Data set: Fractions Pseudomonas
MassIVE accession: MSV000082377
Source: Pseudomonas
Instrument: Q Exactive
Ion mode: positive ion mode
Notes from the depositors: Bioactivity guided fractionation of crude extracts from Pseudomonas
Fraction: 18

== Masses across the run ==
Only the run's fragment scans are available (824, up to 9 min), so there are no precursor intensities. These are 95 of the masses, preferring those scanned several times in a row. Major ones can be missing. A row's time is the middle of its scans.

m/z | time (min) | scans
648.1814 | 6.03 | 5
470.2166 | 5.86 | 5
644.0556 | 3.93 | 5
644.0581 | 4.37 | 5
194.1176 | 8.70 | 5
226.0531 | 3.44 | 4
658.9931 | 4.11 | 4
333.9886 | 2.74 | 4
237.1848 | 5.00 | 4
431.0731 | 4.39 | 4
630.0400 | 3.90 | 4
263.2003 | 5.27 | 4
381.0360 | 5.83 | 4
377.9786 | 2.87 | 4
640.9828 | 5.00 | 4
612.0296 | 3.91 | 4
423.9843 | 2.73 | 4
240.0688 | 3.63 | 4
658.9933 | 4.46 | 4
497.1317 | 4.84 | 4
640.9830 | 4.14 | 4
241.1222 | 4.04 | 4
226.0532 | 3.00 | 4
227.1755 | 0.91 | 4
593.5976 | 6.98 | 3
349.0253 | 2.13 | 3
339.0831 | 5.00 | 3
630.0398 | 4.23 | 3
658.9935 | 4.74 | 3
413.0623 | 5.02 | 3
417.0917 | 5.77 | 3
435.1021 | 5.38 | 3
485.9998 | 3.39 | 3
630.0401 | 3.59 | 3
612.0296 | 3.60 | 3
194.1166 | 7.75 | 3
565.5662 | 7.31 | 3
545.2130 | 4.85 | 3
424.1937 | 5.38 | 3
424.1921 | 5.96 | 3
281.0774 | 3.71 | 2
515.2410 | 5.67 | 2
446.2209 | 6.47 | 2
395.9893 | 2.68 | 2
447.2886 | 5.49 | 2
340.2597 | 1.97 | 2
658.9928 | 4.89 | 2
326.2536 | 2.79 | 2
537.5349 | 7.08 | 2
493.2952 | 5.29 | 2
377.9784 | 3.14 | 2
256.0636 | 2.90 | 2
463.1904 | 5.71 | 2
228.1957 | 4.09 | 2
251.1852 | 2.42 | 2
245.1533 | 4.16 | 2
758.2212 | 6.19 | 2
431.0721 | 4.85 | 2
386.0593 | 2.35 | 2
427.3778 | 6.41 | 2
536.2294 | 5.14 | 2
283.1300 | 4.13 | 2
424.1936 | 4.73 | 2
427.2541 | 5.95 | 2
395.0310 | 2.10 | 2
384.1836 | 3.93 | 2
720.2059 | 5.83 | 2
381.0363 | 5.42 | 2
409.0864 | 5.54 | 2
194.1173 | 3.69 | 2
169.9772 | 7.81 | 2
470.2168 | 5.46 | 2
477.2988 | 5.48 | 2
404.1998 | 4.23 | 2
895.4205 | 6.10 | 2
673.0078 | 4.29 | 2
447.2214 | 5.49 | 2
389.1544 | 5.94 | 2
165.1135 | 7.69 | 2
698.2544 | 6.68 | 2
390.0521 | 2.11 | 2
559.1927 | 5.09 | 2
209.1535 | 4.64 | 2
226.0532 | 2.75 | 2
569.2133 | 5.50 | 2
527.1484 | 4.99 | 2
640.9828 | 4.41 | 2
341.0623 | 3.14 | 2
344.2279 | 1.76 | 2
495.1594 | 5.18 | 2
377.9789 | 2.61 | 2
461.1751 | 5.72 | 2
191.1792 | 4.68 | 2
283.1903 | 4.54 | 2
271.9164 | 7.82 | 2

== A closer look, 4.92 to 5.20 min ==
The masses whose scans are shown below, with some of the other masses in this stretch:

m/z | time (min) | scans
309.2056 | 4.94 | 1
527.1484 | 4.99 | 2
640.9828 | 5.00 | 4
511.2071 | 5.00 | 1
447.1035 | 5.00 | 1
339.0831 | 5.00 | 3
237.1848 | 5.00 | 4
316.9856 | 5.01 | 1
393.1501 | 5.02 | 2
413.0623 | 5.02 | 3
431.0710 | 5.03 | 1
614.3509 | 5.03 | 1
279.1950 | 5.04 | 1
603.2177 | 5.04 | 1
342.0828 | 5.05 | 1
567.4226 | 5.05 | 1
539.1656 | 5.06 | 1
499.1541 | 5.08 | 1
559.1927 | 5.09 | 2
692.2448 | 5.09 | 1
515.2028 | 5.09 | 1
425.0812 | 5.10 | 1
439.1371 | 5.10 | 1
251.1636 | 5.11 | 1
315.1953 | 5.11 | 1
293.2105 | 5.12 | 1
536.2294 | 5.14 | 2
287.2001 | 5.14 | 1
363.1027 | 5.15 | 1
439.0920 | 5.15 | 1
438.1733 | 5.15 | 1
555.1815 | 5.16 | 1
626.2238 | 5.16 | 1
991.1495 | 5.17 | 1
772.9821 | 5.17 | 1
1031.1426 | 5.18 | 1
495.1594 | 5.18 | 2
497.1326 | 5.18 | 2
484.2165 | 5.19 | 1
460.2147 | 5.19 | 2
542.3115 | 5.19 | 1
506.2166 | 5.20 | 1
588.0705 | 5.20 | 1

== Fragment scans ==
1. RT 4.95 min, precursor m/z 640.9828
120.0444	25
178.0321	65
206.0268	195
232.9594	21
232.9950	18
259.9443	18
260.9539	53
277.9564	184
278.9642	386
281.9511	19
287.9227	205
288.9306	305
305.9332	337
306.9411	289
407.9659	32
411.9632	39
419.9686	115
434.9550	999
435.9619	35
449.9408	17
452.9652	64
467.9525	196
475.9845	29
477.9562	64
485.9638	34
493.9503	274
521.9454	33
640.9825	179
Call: Reads as inorganic or metal-containing ion. Estimated probability 0.80.

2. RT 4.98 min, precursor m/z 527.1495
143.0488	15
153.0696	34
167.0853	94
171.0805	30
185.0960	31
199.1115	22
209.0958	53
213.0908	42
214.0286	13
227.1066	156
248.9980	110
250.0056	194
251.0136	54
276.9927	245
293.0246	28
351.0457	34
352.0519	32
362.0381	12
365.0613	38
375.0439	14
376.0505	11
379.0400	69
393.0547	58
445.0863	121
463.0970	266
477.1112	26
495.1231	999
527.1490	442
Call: Mass differences fit CH4O to 495.1231. Formula candidates: C22H27N2O13+ 0.30.

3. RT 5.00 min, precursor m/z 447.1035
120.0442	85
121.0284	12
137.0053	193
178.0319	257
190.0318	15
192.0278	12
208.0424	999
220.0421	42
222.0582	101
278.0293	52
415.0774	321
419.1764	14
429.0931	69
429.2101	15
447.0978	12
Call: Likely formula C21H22N2O5S2 ([M+H]+, ion C21H23N2O5S2+). Estimated probability 0.99.
Annotated peaks:
  120.0442: C7H6NO+
  137.0053: C7H5OS+
  178.0319: C9H8NOS+
  208.0424: C10H10NO2S+
  220.0421: C11H10NO2S+
  222.0582: C11H12NO2S+
  278.0293: C13H12NO2S2+
  415.0774: C20H19N2O4S2+ loss of CH4O
  429.0931: C21H21N2O4S2+ loss of H2O

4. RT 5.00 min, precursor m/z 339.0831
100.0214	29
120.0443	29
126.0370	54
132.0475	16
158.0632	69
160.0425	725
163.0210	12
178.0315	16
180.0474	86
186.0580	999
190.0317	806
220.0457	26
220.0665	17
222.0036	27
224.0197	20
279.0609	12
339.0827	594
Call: Level 3: C15H18N2O3S2 | [M+H]+ | Pyochelin Methyl Ester or isomer | Oc1ccccc1C1=NC(C2SCC(C(=O)OC)N2C)CS1.
Annotated peaks:
  100.0214: C4H6NS+
  120.0443: C7H6NO+
  126.0370: C6H8NS+
  132.0475: C5H10NOS+
  158.0632: C7H12NOS+
  160.0425: C6H10NO2S+
  180.0474: C9H10NOS+
  186.0580: C8H12NO2S+
  190.0317: C10H8NOS+
  222.0036: C10H8NOS2+
  339.0827: C15H19N2O3S2+ (precursor)

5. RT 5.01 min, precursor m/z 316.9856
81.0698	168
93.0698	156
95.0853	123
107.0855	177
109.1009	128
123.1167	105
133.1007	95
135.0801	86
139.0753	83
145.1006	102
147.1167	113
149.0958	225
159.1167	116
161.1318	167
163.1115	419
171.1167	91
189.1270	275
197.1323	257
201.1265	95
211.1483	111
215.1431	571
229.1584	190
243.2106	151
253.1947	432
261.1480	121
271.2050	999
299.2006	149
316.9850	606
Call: Low-mass fragments fit 109.1009 C8H13+, 107.0855 C8H11+, 95.0853 C7H11+, 93.0698 C7H9+, 81.0698 C6H9+.

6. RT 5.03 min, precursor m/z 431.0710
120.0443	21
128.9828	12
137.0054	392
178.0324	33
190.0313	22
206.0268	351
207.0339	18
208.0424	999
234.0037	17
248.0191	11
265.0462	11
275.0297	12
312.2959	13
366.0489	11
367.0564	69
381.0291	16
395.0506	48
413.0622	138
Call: Likely formula C20H18N2O5S2 ([M+H]+, ion C20H19N2O5S2+). Estimated probability 0.91.
Annotated peaks:
  137.0054: C7H5OS+
  206.0268: C10H8NO2S+
  208.0424: C10H10NO2S+
  367.0564: C19H15N2O2S2+ loss of CH2O2 + H2O
  395.0506: C20H15N2O3S2+ loss of 2 H2O
  413.0622: C20H17N2O4S2+ loss of H2O

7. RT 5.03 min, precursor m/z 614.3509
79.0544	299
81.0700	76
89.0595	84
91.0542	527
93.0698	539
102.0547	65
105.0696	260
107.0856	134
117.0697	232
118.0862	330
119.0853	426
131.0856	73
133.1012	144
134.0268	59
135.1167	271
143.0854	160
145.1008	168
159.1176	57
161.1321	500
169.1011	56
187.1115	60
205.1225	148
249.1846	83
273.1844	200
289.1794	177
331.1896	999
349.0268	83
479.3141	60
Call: Low-mass fragments fit 169.1011 C13H13+, 161.1321 C12H17+, 145.1008 C11H13+, 143.0854 C11H11+, 135.1167 C10H15+, 133.1012 C10H13+, 131.0856 C10H11+, 119.0853 C9H11+, 118.0862 C5H12NO2+, 117.0697 C9H9+, 107.0856 C8H11+, 105.0696 C8H9+, 102.0547 C4H8NO2+, 93.0698 C7H9+, 91.0542 C7H7+, 89.0595 C4H9O2+, 81.0700 C6H9+, 79.0544 C6H7+. Possible markers: 91.0542 (benzyl or tropylium). Formula candidates: C31H52NO11+ 0.14.

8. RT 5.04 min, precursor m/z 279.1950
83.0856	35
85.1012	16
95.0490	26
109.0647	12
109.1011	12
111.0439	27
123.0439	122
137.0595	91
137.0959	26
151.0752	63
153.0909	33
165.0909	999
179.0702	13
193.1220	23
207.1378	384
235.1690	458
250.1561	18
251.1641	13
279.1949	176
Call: The ion is C17H27O3+. Estimated probability 0.99.
Annotated peaks:
  123.0439: C7H7O2+
  137.0595: C8H9O2+
  151.0752: C9H11O2+
  165.0909: C10H13O2+
  207.1378: C13H19O2+ loss of C4H8O
  235.1690: C15H23O2+ loss of C2H4O
  279.1949: C17H27O3+ (precursor)

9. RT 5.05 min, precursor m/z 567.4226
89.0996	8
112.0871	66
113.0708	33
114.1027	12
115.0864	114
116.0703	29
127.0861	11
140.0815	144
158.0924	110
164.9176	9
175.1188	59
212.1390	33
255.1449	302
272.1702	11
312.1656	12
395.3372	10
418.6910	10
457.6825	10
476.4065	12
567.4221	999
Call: Low-mass fragments fit 158.0924 C6H12N3O2+, 140.0815 C6H10N3O+, 116.0703 C5H10NO2+, 115.0864 C5H11N2O+, 113.0708 C5H9N2O+. Formula candidates: C29H55N6O5+ 0.14.

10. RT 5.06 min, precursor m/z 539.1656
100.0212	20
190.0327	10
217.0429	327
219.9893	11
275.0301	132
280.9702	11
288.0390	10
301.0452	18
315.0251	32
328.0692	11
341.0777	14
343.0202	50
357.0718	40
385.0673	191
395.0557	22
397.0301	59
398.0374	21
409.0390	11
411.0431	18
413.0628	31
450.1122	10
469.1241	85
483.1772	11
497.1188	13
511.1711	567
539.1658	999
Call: Mass differences fit CO to 511.1711. Formula candidates: C27H27N2O10+ 0.15.

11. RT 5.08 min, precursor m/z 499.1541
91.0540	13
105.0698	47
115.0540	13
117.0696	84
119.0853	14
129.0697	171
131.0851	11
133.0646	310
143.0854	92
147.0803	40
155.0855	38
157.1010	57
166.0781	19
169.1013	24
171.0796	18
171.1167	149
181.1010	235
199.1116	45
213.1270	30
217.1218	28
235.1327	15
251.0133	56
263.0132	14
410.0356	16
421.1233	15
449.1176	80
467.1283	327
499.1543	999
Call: Mass differences fit CH4O to 467.1283. Formula candidates: C33H23O5+ 0.51. Assuming C33H23O5+: assigned product ions: 467.1283 C32H19O4+, 449.1176 C32H17O3+, 421.1233 C31H17O2+, 181.1010 C14H13+, 171.0796 C12H11O+, 169.1013 C13H13+, 155.0855 C12H11+, 147.0803 C10H11O+, 143.0854 C11H11+, 133.0646 C9H9O+, 129.0697 C10H9+, 119.0853 C9H11+, 117.0696 C9H9+, 115.0540 C9H7+, 105.0698 C8H9+.

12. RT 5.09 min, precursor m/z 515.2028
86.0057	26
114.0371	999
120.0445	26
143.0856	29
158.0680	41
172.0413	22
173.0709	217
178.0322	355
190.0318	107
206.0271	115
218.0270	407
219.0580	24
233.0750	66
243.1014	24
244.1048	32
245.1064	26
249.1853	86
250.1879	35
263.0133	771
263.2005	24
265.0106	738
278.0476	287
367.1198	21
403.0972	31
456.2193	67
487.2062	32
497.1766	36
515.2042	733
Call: Formula candidates: C27H35N2O4S2+ 0.09.

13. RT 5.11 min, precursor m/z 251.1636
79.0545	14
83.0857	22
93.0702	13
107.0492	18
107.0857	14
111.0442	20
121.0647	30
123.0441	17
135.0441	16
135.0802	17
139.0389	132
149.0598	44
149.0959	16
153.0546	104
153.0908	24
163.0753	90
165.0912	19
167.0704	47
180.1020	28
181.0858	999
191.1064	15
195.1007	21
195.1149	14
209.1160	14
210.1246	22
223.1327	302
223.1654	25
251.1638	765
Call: The ion is C15H23O3+. Estimated probability 0.99.
Annotated peaks:
  139.0389: C7H7O3+
  149.0598: C9H9O2+
  153.0546: C8H9O3+ loss of C7H14
  163.0753: C10H11O2+ loss of C5H12O
  167.0704: C9H11O3+ loss of C6H12
  181.0858: C10H13O3+ loss of C5H10
  223.1327: C13H19O3+ loss of C2H4
  251.1638: C15H23O3+ (precursor)

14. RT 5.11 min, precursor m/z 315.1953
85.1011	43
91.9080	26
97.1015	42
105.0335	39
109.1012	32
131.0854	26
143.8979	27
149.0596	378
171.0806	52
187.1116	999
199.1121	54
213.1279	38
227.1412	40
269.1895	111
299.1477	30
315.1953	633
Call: Level 3: C20H26O3 | [M+H]+ | 1,4a-dimethyl-9-oxo-7-propan-2-yl-3,4,10,10a-tetrahydro-2H-phenanthrene-1-carboxylic acid or isomer | c1cc(C(C)C)cc2c1C1(C)CCCC(C)(C(=O)O)C1CC2=O. (Lipids and lipid-like molecules > Prenol lipids).
Annotated peaks:
  131.0854: C10H11+
  171.0806: C12H11O+
  187.1116: C13H15O+
  199.1121: C14H15O+
  213.1279: C15H17O+
  269.1895: C19H25O+ loss of CH2O2
  315.1953: C20H27O3+ (precursor)

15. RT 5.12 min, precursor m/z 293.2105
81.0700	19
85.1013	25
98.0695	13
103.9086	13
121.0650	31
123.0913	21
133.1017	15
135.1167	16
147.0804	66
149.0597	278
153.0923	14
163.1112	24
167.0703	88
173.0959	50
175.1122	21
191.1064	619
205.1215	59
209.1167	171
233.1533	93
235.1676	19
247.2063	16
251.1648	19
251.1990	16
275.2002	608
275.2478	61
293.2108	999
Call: The ion is C18H29O3+. Estimated probability 0.99.
Annotated peaks:
  85.1013: C6H13+
  121.0650: C8H9O+
  147.0804: C10H11O+
  149.0597: C9H9O2+
  167.0703: C9H11O3+
  191.1064: C12H15O2+
  205.1215: C13H17O2+ loss of C5H12O
  209.1167: C12H17O3+ loss of C6H12
  233.1533: C15H21O2+ loss of C3H8O
  275.2002: C18H27O2+ loss of H2O
  293.2108: C18H29O3+ (precursor)

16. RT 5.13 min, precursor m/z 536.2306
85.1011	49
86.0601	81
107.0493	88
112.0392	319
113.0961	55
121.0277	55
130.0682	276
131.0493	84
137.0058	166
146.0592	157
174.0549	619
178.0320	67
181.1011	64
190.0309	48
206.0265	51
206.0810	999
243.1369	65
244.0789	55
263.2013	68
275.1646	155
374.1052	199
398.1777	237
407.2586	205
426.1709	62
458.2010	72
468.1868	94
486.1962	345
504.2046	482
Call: Mass differences fit CH4O to 504.2046. Formula candidates: C27H38NO8S+ 0.68. Assuming C27H38NO8S+: assigned ions: 504.2046 C26H34NO7S+, 486.1962 C26H32NO6S+, 458.2010 C25H32NO5S+, 398.1777 C23H28NO3S+, 374.1052 C19H20NO5S+, 275.1646 C17H23O3+, 263.2013 C17H27O2+, 244.0789 C14H14NOS+, 243.1369 C16H19O2+, 206.0810 C11H12NO3+, 206.0265 C10H8NO2S+, 181.1011 C14H13+, 178.0320 C9H8NOS+, 174.0549 C10H8NO2+, 146.0592 C9H8NO+, 137.0058 C7H5OS+, 131.0493 C9H7O+, 130.0682 C6H12NS+, 121.0277 C7H5O2+, 113.0961 C7H13O+, 112.0392 C5H6NO2+, 107.0493 C7H7O+, 86.0601 C4H8NO+, 85.1011 C6H13+.

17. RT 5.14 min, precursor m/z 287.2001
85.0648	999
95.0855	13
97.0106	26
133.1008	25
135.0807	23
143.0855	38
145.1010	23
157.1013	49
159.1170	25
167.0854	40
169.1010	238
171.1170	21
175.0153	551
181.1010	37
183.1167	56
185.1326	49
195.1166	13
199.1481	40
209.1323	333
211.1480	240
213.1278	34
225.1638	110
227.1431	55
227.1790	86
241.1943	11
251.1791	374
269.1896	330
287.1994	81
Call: Likely formula C19H26O2 ([M+H]+, ion C19H27O2+). Estimated probability 0.86.
Structure candidates for C19H26O2 [M+H]+, most likely first:
  CC12CCC3C(=CC=C4CC(O)CCC43C)C1CCC2=O, p=0.07
  19-Nor-4-hydroxyabieta-8,11,13-trien-7-one, CC(C)c1ccc2c(c1)C(=O)CC1C(C)(O)CCCC21C, p=0.04
  none of these, p=0.89
Annotated peaks:
  85.0648: C5H9O+
  157.1013: C12H13+
  169.1010: C13H13+
  183.1167: C14H15+
  185.1326: C14H17+
  199.1481: C15H19+ loss of C4H8O2
  209.1323: C16H17+
  211.1480: C16H19+ loss of C3H8O2
  225.1638: C17H21+ loss of C2H6O2
  227.1431: C16H19O+ loss of C3H8O
  227.1790: C17H23+ loss of C2H4O2
  251.1791: C19H23+ loss of 2 H2O
  269.1896: C19H25O+ loss of H2O
  287.1994: C19H27O2+ (precursor)

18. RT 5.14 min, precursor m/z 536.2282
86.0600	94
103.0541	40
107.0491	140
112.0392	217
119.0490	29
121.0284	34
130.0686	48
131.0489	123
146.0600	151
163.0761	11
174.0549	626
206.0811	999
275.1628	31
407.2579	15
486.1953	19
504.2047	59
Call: Low-mass fragments fit 112.0392 C5H6NO2+, 107.0491 C7H7O+, 86.0600 C4H8NO+.

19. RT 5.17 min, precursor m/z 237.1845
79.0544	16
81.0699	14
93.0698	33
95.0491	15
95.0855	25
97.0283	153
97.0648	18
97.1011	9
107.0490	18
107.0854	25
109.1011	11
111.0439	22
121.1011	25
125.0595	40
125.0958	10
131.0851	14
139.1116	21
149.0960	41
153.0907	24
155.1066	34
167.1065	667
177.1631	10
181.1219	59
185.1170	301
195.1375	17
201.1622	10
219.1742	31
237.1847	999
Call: The ion is C15H25O2+. Estimated probability 1.00.
Annotated peaks:
  93.0698: C7H9+
  97.0283: C5H5O2+
  125.0595: C7H9O2+
  149.0960: C10H13O+ loss of C5H12O
  155.1066: C9H15O2+ loss of C6H10
  167.1065: C10H15O2+ loss of C5H10
  181.1219: C11H17O2+ loss of C4H8
  219.1742: C15H23O+ loss of H2O
  237.1847: C15H25O2+ (precursor)

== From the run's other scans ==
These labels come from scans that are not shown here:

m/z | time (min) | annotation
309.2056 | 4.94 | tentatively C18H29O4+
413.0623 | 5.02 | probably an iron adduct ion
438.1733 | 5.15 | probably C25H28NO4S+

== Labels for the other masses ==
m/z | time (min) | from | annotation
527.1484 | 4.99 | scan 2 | unassigned
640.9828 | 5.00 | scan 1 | probably an inorganic or metal-containing ion
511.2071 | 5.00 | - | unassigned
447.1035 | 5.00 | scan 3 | probably C21H22N2O5S2 [M+H]+
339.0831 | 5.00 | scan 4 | tentatively Pyochelin Methyl Ester or an isomer, C15H18N2O3S2 [M+H]+
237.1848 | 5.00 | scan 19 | C15H25O2+
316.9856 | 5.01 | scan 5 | unassigned
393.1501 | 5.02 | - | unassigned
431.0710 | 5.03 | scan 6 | probably C20H18N2O5S2 [M+H]+
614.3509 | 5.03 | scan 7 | unassigned
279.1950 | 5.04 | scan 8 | C17H27O3+
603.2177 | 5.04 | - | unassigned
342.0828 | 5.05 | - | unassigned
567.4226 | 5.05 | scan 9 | unassigned
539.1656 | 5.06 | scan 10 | unassigned
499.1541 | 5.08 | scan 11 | unassigned
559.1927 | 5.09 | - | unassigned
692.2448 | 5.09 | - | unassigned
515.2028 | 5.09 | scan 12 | unassigned
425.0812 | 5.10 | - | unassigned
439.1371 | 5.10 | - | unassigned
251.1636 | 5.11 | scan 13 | C15H23O3+
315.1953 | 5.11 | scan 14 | tentatively 1,4a-dimethyl-9-oxo-7-propan-2-yl-3,4,10,10a-tetrahydro-2H-phenanthrene-1-carboxylic acid or an isomer, C20H26O3 [M+H]+
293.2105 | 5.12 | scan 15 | C18H29O3+
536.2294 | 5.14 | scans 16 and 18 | unassigned
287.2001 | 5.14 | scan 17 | probably C19H26O2 [M+H]+
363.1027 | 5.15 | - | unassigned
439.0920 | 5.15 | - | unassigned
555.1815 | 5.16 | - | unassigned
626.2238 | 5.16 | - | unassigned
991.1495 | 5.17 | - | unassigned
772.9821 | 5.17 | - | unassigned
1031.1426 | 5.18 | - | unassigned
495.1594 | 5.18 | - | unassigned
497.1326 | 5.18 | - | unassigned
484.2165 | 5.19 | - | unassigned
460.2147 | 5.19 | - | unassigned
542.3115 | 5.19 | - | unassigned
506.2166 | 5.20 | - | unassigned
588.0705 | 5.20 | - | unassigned